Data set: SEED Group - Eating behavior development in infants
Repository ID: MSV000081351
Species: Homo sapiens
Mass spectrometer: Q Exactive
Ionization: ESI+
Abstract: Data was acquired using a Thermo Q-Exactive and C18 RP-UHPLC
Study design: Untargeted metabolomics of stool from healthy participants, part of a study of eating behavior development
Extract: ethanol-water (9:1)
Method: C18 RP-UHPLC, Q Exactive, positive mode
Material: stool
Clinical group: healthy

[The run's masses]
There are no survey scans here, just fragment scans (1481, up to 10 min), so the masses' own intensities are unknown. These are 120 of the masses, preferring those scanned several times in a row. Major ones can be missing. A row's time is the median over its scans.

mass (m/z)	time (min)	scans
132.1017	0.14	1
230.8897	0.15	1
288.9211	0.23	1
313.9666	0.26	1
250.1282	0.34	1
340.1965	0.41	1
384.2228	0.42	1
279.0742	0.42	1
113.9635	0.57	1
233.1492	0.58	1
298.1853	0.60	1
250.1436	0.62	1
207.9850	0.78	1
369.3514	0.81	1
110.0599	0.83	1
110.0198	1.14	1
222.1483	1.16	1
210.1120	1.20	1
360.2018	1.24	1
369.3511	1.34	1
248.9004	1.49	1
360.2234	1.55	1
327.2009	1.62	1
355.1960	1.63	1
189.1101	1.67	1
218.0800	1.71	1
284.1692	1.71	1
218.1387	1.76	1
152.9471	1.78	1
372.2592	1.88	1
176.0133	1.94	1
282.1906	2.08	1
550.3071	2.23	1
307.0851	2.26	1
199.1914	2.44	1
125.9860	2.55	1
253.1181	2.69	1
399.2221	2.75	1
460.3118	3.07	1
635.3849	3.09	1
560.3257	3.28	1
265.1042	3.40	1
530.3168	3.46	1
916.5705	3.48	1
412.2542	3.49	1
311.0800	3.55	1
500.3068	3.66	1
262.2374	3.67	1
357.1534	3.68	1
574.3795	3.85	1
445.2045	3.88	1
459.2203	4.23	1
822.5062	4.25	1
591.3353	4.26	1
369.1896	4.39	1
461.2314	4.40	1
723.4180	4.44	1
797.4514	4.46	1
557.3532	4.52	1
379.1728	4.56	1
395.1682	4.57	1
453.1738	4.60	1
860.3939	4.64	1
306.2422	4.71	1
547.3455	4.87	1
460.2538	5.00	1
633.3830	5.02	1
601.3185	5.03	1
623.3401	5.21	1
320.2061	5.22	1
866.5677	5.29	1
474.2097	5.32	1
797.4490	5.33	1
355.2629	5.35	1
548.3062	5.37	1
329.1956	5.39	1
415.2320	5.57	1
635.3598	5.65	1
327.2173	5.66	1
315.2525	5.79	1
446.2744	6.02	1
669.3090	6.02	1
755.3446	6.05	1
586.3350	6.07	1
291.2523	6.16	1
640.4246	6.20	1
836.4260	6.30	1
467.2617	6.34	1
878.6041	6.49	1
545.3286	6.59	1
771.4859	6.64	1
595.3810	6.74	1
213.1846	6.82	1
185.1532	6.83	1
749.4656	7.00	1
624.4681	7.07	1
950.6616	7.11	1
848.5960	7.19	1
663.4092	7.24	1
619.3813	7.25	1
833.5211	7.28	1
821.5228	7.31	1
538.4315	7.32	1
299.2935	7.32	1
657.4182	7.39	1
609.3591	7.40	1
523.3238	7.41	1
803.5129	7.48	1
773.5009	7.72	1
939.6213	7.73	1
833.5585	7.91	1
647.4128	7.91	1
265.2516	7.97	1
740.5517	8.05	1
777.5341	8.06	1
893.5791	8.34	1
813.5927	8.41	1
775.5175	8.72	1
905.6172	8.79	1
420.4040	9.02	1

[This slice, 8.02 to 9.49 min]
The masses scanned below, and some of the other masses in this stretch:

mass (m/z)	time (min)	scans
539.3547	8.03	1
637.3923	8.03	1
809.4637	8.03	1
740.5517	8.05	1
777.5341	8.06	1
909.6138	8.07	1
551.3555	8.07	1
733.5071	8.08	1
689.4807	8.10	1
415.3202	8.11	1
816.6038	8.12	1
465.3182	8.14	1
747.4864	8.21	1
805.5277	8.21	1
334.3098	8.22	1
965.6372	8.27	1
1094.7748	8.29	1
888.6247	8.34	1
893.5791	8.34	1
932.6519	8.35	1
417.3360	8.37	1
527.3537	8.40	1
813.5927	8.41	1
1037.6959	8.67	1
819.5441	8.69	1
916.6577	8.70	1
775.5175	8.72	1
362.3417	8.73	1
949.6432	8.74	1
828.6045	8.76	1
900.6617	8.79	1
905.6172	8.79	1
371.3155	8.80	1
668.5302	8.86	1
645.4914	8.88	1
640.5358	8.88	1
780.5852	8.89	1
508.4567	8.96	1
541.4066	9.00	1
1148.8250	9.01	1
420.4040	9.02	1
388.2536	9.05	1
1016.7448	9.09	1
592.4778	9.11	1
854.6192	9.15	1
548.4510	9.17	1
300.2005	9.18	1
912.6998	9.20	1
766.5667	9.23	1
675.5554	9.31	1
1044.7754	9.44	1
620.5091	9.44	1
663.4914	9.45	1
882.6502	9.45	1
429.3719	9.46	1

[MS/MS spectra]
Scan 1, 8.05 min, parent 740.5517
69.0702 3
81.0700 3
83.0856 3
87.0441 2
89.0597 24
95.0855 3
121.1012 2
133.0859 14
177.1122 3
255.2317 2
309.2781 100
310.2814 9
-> Likely formula C38H74O12 ([M+NH4]+, ion C38H78NO12+).
Possible structures for C38H74O12 [M+NH4]+ (probability): CCCCCCCCC=CCCCCCCCC(=O)OCCOCCOCCOCCOCCOCCOCCOCCOCCOCCO (in silico): 0.22; none of these: 0.78
Fragment ions: 89.0597 C4H9O2+; 309.2781 C20H37O2+

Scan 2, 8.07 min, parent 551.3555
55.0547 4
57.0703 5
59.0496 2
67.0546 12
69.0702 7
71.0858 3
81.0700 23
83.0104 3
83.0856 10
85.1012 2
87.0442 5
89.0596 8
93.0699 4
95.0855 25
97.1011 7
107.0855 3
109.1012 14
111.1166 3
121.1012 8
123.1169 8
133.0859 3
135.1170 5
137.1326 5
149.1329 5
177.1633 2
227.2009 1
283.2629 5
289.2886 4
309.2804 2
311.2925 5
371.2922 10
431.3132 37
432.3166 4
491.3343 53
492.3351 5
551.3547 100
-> Likely formula C29H52O8 ([M+Na]+, ion C29H52NaO8+).
Fragment ions: 55.0547 C4H7+; 57.0703 C4H9+; 67.0546 C5H7+; 69.0702 C5H9+; 71.0858 C5H11+; 81.0700 C6H9+; 83.0104 C2H4NaO2+; 83.0856 C6H11+; 85.1012 C6H13+; 87.0442 C4H7O2+; 93.0699 C7H9+; 95.0855 C7H11+; 97.1011 C7H13+; 107.0855 C8H11+; 109.1012 C8H13+; 111.1166 C8H15+; 121.1012 C9H13+; 123.1169 C9H15+; 135.1170 C10H15+; 137.1326 C10H17+; 149.1329 C11H17+; 177.1633 C13H21+; 283.2629 C18H35O2+; 289.2886 C21H37+; 309.2804 C20H37O2+; 371.2922 C23H40NaO2+; 491.3343 C27H48NaO6+ (loss of C2H4O2); 551.3547 precursor

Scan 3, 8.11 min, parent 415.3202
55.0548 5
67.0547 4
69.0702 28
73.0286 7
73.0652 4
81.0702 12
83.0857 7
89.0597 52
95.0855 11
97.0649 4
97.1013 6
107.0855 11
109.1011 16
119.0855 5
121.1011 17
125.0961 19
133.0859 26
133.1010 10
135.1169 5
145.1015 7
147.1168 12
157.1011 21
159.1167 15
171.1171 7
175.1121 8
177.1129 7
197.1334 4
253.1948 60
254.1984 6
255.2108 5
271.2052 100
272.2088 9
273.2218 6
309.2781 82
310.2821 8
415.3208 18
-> Likely formula C27H42O3 ([M+H]+, ion C27H43O3+).
Possible structures for C27H42O3 [M+H]+ (probability): diosgenin, CC1CCC2(OC1)OC1CC3C4CC=C5CC(O)CCC5(C)C4CCC3(C)C1C2C: 0.18; CC1CCC2(OC1)OC1CC3C4CC(O)C5CC=CCC5(C)C4CCC3(C)C1C2C: 0.05; none of these: 0.77
Fragment ions: 55.0548 C4H7+; 67.0547 C5H7+; 69.0702 C5H9+; 73.0286 C3H5O2+; 73.0652 C4H9O+; 81.0702 C6H9+; 83.0857 C6H11+; 95.0855 C7H11+; 97.0649 C6H9O+; 97.1013 C7H13+; 107.0855 C8H11+; 109.1011 C8H13+; 119.0855 C9H11+; 121.1011 C9H13+; 125.0961 C8H13O+; 135.1169 C10H15+; 145.1015 C11H13+; 147.1168 C11H15+; 157.1011 C12H13+; 159.1167 C12H15+; 171.1171 C13H15+; 175.1121 C12H15O+; 197.1334 C15H17+; 253.1948 C19H25+; 255.2108 C19H27+; 271.2052 C19H27O+; 273.2218 C19H29O+; 309.2781 C20H37O2+; 415.3208 precursor

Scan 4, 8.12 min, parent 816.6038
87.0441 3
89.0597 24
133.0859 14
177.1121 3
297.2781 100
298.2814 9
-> Likely formula C41H82O14 ([M+NH4]+, ion C41H86NO14+).
Possible structures for C41H82O14 [M+NH4]+ (probability): CCCCCCCCCCCCCCCCC(=O)OCCOCCOCCOCCOCCOCCOCCOCCOCCOCCOCCOCCO (in silico): 0.19; none of these: 0.81
Fragment ions: 89.0597 C4H9O2+; 297.2781 C19H37O2+

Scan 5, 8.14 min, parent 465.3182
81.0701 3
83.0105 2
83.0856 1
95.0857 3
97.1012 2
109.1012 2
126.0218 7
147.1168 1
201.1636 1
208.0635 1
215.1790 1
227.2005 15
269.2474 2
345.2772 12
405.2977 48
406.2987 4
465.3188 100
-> Likely formula C25H46O6 ([M+Na]+, ion C25H46NaO6+).
Fragment ions: 81.0701 C6H9+; 83.0105 C2H4NaO2+; 95.0857 C7H11+; 97.1012 C7H13+; 109.1012 C8H13+; 227.2005 C14H27O2+; 405.2977 C23H42NaO4+ (loss of C2H4O2); 465.3188 precursor

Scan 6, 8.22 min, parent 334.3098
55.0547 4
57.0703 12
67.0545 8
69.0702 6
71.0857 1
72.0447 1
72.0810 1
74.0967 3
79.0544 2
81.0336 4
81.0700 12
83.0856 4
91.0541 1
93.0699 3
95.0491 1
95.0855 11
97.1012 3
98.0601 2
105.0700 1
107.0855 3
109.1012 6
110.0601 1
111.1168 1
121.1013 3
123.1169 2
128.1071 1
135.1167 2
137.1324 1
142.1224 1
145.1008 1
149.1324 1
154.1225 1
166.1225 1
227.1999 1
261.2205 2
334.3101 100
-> Composition C22H40NO+; not identified further.
Fragment ions: 55.0547 C4H7+; 57.0703 C4H9+; 67.0545 C5H7+; 69.0702 C5H9+; 71.0857 C5H11+; 72.0447 C3H6NO+; 72.0810 C4H10N+; 74.0967 C4H12N+; 79.0544 C6H7+; 81.0336 C5H5O+; 81.0700 C6H9+; 83.0856 C6H11+; 91.0541 C7H7+; 93.0699 C7H9+; 95.0491 C6H7O+; 95.0855 C7H11+; 97.1012 C7H13+; 98.0601 C5H8NO+; 105.0700 C8H9+; 107.0855 C8H11+; 109.1012 C8H13+; 110.0601 C6H8NO+; 111.1168 C8H15+; 121.1013 C9H13+; 123.1169 C9H15+; 128.1071 C7H14NO+; 135.1167 C10H15+; 137.1324 C10H17+; 142.1224 C8H16NO+; 145.1008 C11H13+; 149.1324 C11H17+; 154.1225 C9H16NO+; 166.1225 C10H16NO+; 261.2205 C18H29O+ (loss of C4H11N); 334.3101 precursor

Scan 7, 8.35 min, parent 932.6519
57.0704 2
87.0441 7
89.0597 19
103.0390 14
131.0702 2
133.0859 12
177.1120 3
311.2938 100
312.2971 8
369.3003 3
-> Likely formula C46H90O17 ([M+NH4]+, ion C46H94NO17+).
Possible structures for C46H90O17 [M+NH4]+ (probability): CCCCCCCCCCCCCCCCCC(=O)OCCOCCOCCOCCOCCOCCOCCOCCOCCOCCOCCOCCOCCOCC(=O)O (in silico): 0.19; none of these: 0.81
Fragment ions: 87.0441 C4H7O2+; 89.0597 C4H9O2+; 103.0390 C4H7O3+; 311.2938 C20H39O2+

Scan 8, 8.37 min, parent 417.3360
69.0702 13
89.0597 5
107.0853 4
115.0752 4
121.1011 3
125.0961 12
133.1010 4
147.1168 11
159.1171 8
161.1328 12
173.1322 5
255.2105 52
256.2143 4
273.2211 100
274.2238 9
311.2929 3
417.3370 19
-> Level 2: Tigogenin | C27H44O3 | [M+H]+ | CC1CCC2(OC1)OC1CC3C4CCC5CC(O)CCC5(C)C4CCC3(C)C1C2C.
Fragment ions: 69.0702 C5H9+; 115.0752 C6H11O2+; 121.1011 C9H13+; 125.0961 C8H13O+; 147.1168 C11H15+; 159.1171 C12H15+; 161.1328 C12H17+; 173.1322 C13H17+; 255.2105 C19H27+; 273.2211 C19H29O+; 417.3370 precursor

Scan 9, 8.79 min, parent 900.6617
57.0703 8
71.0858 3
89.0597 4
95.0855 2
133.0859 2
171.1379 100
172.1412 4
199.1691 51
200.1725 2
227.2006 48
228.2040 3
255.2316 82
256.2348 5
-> Likely formula C46H90O15 ([M+NH4]+, ion C46H94NO15+).
Possible structures for C46H90O15 [M+NH4]+ (probability): CCCCCCCCCCCC(=O)OCCOCCOCCOCCOCCOCCOCCOCCOCCOCCOCCOCCOC(=O)CCCCCCCCC: 0.48; CCCCCCCCCCCCCC(=O)OCCOCCOCCOCCOCCOCCOCCOCCOCCOCCOCCOCCOC(=O)CCCCCCC (in silico): 0.08; none of these: 0.44
Fragment ions: 57.0703 C4H9+; 171.1379 C10H19O2+; 199.1691 C12H23O2+; 227.2006 C14H27O2+; 255.2316 C16H31O2+

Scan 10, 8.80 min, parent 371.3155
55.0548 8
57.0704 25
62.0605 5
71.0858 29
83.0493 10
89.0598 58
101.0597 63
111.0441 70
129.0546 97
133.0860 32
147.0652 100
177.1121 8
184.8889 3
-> Tentative: Di(2-ethylhexyl) adipate (C22H42O4, [M+H]+), CCCCC(CC)COC(=O)CCCCC(=O)OCC(CC)CCCC, or a close isomer.
Fragment ions: 55.0548 C4H7+; 57.0704 C4H9+; 71.0858 C5H11+; 83.0493 C5H7O+; 101.0597 C5H9O2+; 111.0441 C6H7O2+; 129.0546 C6H9O3+; 147.0652 C6H11O4+

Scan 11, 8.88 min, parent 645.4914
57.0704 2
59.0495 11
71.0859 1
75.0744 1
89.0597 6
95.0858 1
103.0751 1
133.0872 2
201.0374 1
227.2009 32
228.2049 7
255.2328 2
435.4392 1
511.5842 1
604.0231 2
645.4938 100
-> Likely formula C34H70O9 ([M+Na]+, ion C34H70NaO9+). Another ion of the same compound would help confirm this.
Fragment ions: 57.0704 C4H9+; 59.0495 C3H7O+; 71.0859 C5H11+; 95.0858 C7H11+; 103.0751 C5H11O2+; 227.2009 C14H27O2+; 255.2328 C16H31O2+; 645.4938 precursor

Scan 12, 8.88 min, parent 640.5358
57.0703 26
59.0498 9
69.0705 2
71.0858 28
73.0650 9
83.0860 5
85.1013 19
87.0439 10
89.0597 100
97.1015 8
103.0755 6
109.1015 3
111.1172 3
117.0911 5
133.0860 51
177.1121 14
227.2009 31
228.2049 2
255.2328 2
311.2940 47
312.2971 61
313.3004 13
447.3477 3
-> Elutes with scan 11, and together they fit one molecule, C34H70O9, as [M+Na]+ there and [M+NH4]+ here. Tentatively CCCCCCCCCCCCCCCCCCOCCOCCOCCOCCOCCOCCOCCOCCO or a related isomer (C34H70O9, [M+NH4]+).
Fragment ions: 57.0703 C4H9+; 59.0498 C3H7O+; 71.0858 C5H11+; 73.0650 C4H9O+; 83.0860 C6H11+; 85.1013 C6H13+; 87.0439 C4H7O2+; 97.1015 C7H13+; 103.0755 C5H11O2+; 117.0911 C6H13O2+; 227.2009 C14H27O2+; 311.2940 C20H39O2+

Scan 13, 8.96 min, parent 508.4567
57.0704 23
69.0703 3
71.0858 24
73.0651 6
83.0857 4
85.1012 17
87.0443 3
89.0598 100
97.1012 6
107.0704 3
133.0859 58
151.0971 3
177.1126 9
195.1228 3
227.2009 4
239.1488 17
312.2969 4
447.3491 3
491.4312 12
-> Likely formula C28H58O6 ([M+NH4]+, ion C28H62NO6+). Class: Organooxygen compounds.
Possible structures for C28H58O6 [M+NH4]+ (probability): 2-[2-[2-[2-(2-octadecoxyethoxy)ethoxy]ethoxy]ethoxy]ethanol, CCCCCCCCCCCCCCCCCCOCCOCCOCCOCCOCCO: 0.49; none of these: 0.51
Fragment ions: 57.0704 C4H9+; 71.0858 C5H11+; 73.0651 C4H9O+; 83.0857 C6H11+; 85.1012 C6H13+; 97.1012 C7H13+; 227.2009 C14H27O2+; 239.1488 C10H23O6+; 491.4312 C28H59O6+ (loss of NH3)

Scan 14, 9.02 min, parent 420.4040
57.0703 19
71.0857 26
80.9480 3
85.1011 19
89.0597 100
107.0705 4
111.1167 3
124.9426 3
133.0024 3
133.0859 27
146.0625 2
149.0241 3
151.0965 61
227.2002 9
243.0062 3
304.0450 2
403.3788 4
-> Likely formula C24H50O4 ([M+NH4]+, ion C24H54NO4+).
Possible structures for C24H50O4 [M+NH4]+ (probability): 2-[2-(2-octadecoxyethoxy)ethoxy]ethanol, CCCCCCCCCCCCCCCCCCOCCOCCOCCO: 0.46; CC(C)CCCCCCCCCCCCCCCOCCOCCOCCO (in silico): 0.06; none of these: 0.48
Fragment ions: 57.0703 C4H9+; 71.0857 C5H11+; 85.1011 C6H13+; 107.0705 C4H11O3+; 151.0965 C6H15O4+; 227.2002 C14H27O2+; 403.3788 C24H51O4+ (loss of NH3)

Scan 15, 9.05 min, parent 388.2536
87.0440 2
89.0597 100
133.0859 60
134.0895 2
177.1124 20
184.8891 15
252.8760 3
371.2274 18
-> Octaethylene glycol, OCCOCCOCCOCCOCCOCCOCCOCCO; C16H34O9, [M+NH4]+. No standard was run.
Possible structures for C16H34O9 [M+NH4]+ (probability): Octaethylene glycol, OCCOCCOCCOCCOCCOCCOCCOCCO: 0.91; none of these: 0.09
Fragment ions: 89.0597 C4H9O2+ (*CCOCCO); 177.1124 C8H17O4+ (*CCOCCOCCOCCO); 371.2274 C16H35O9+ (loss of NH3)

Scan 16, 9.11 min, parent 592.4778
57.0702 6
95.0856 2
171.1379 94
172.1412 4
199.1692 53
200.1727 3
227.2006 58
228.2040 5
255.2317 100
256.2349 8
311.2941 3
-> Likely formula C32H62O8 ([M+NH4]+, ion C32H66NO8+).
Possible structures for C32H62O8 [M+NH4]+ (probability): CCCCCCCCCCCCCC(=O)OCCOCCOCCOCCOCCOC(=O)CCCCCCC (in silico): 0.20; CCCCCCCCCCCC(=O)OCCOCCOCCOCCOCCOC(=O)CCCCCCCCC: 0.04; none of these: 0.76
Fragment ions: 57.0702 C4H9+; 171.1379 C10H19O2+; 199.1692 C12H23O2+; 227.2006 C14H27O2+; 255.2317 C16H31O2+

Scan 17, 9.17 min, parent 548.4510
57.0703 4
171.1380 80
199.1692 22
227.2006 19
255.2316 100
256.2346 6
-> Composition C30H62NO7+; not identified further.
Fragment ions: 57.0703 C4H9+; 171.1380 C10H19O2+; 199.1692 C12H23O2+; 227.2006 C14H27O2+; 255.2316 C16H31O2+

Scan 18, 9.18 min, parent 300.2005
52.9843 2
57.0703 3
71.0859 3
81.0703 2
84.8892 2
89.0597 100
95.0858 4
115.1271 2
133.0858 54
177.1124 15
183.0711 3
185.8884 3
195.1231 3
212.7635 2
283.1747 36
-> Hexaethylene glycol, OCCOCCOCCOCCOCCOCCO; C12H26O7, [M+NH4]+. No standard was run.
Possible structures for C12H26O7 [M+NH4]+ (probability): Hexaethylene glycol, OCCOCCOCCOCCOCCOCCO: 0.93; none of these: 0.07
Fragment ions: 89.0597 C4H9O2+ (*CCOCCO); 283.1747 C12H27O7+ (loss of NH3)

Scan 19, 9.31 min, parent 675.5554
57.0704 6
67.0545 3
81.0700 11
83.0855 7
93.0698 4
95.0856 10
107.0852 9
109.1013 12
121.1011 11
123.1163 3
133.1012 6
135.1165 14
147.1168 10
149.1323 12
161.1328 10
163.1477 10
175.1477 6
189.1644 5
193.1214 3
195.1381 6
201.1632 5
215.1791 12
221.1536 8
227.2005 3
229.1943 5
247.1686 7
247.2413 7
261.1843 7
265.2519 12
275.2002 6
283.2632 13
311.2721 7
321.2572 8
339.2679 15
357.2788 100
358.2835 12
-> Composition C42H75O6+; not identified further.
Fragment ions: 57.0704 C4H9+; 81.0700 C6H9+; 83.0855 C6H11+; 93.0698 C7H9+; 95.0856 C7H11+; 107.0852 C8H11+; 109.1013 C8H13+; 121.1011 C9H13+; 135.1165 C10H15+; 147.1168 C11H15+; 149.1323 C11H17+; 161.1328 C12H17+; 163.1477 C12H19+; 175.1477 C13H19+; 189.1644 C14H21+; 195.1381 C12H19O2+; 201.1632 C15H21+; 215.1791 C16H23+; 221.1536 C14H21O2+; 229.1943 C17H25+; 247.1686 C16H23O2+; 247.2413 C18H31+; 261.1843 C17H25O2+; 265.2519 C18H33O+; 275.2002 C18H27O2+; 283.2632 C18H35O2+; 311.2721 C23H35+; 321.2572 C24H33+; 339.2679 C24H35O+; 357.2788 C24H37O2+

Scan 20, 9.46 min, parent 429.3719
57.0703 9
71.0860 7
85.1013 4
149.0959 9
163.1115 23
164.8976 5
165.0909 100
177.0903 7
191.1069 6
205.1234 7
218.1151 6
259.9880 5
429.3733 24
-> Composition C29H49O2+; not identified further.
Fragment ions: 57.0703 C4H9+; 71.0860 C5H11+; 85.1013 C6H13+; 149.0959 C10H13O+; 163.1115 C11H15O+; 165.0909 C10H13O2+; 177.0903 C11H13O2+; 191.1069 C12H15O2+; 205.1234 C13H17O2+; 429.3733 precursor

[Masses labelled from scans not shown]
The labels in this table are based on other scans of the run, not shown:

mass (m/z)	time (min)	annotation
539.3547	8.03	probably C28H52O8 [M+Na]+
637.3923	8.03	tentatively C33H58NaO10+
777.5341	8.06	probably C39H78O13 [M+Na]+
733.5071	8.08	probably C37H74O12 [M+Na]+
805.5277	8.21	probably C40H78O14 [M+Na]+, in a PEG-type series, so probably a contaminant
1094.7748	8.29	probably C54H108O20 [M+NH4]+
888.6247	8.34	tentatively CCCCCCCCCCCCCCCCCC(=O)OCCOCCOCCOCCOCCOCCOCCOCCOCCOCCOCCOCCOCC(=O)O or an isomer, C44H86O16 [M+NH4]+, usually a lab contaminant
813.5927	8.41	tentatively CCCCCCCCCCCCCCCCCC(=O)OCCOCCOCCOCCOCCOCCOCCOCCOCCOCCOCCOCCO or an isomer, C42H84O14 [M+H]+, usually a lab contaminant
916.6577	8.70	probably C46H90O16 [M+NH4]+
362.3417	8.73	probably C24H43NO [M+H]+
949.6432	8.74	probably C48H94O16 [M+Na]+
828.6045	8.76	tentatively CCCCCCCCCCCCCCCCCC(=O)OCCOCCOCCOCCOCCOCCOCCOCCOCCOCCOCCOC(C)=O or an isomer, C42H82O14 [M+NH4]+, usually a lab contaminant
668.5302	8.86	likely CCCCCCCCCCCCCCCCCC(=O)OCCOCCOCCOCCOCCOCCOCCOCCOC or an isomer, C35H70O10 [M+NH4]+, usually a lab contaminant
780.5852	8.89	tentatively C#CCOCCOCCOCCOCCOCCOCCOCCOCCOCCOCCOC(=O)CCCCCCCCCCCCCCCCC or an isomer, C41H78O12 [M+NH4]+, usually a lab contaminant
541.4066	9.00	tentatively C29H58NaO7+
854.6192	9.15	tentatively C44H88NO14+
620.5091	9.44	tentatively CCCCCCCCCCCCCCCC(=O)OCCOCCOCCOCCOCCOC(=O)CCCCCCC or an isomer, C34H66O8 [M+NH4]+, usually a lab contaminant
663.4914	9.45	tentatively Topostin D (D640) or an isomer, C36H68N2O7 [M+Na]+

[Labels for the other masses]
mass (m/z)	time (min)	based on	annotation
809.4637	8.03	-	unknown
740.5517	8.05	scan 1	probably C38H74O12 [M+NH4]+
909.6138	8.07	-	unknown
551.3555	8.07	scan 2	probably C29H52O8 [M+Na]+
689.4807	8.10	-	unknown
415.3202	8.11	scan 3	probably C27H42O3 [M+H]+
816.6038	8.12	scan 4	probably C41H82O14 [M+NH4]+
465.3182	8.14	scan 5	probably C25H46O6 [M+Na]+
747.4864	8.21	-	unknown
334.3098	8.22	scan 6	C22H40NO+
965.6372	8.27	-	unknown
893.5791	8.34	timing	probably [M+Na]+ of the molecule that gives 888.6247 (C44H86O16), usually a lab contaminant
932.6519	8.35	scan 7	probably C46H90O17 [M+NH4]+
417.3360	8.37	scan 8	putatively Tigogenin, C27H44O3 [M+H]+
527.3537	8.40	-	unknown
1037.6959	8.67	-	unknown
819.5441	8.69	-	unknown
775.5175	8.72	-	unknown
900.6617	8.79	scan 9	probably C46H90O15 [M+NH4]+
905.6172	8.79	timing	probably [M+Na]+ of the molecule that gives 900.6617 (C46H90O15)
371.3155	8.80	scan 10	tentatively Di(2-ethylhexyl) adipate or an isomer, C22H42O4 [M+H]+, usually a lab contaminant
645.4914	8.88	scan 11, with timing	probably [M+Na]+ of the molecule that gives 640.5358 (tentatively CCCCCCCCCCCCCCCCCCOCCOCCOCCOCCOCCOCCOCCOCCO or an isomer), usually a lab contaminant
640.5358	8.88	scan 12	tentatively CCCCCCCCCCCCCCCCCCOCCOCCOCCOCCOCCOCCOCCOCCO or an isomer, C34H70O9 [M+NH4]+, usually a lab contaminant
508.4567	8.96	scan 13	probably C28H58O6 [M+NH4]+
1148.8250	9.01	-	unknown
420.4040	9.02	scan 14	probably C24H50O4 [M+NH4]+
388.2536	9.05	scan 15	Octaethylene glycol, C16H34O9 [M+NH4]+, usually a lab contaminant
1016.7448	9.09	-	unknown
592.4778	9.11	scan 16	probably C32H62O8 [M+NH4]+
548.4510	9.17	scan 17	C30H62NO7+
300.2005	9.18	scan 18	Hexaethylene glycol, C12H26O7 [M+NH4]+, usually a lab contaminant
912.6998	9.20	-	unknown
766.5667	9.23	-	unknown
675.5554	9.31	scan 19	C42H75O6+
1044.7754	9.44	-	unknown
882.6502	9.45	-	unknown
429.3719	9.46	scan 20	C29H49O2+

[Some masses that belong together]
- At 8.34 min, 2 masses probably come from one molecule, tentatively CCCCCCCCCCCCCCCCCC(=O)OCCOCCOCCOCCOCCOCCOCCOCCOCCOCCOCCOCCOCC(=O)O or an isomer (C44H86O16), usually a lab contaminant: 888.6247 [M+NH4]+ and 893.5791 [M+Na]+.
- At 8.79 min, 2 masses probably come from one molecule, C46H90O15: 900.6617 [M+NH4]+ and 905.6172 [M+Na]+.
- At 8.88 min, 2 masses probably come from one molecule, tentatively CCCCCCCCCCCCCCCCCCOCCOCCOCCOCCOCCOCCOCCOCCO or an isomer (C34H70O9), usually a lab contaminant: 640.5358 [M+NH4]+ and 645.4914 [M+Na]+.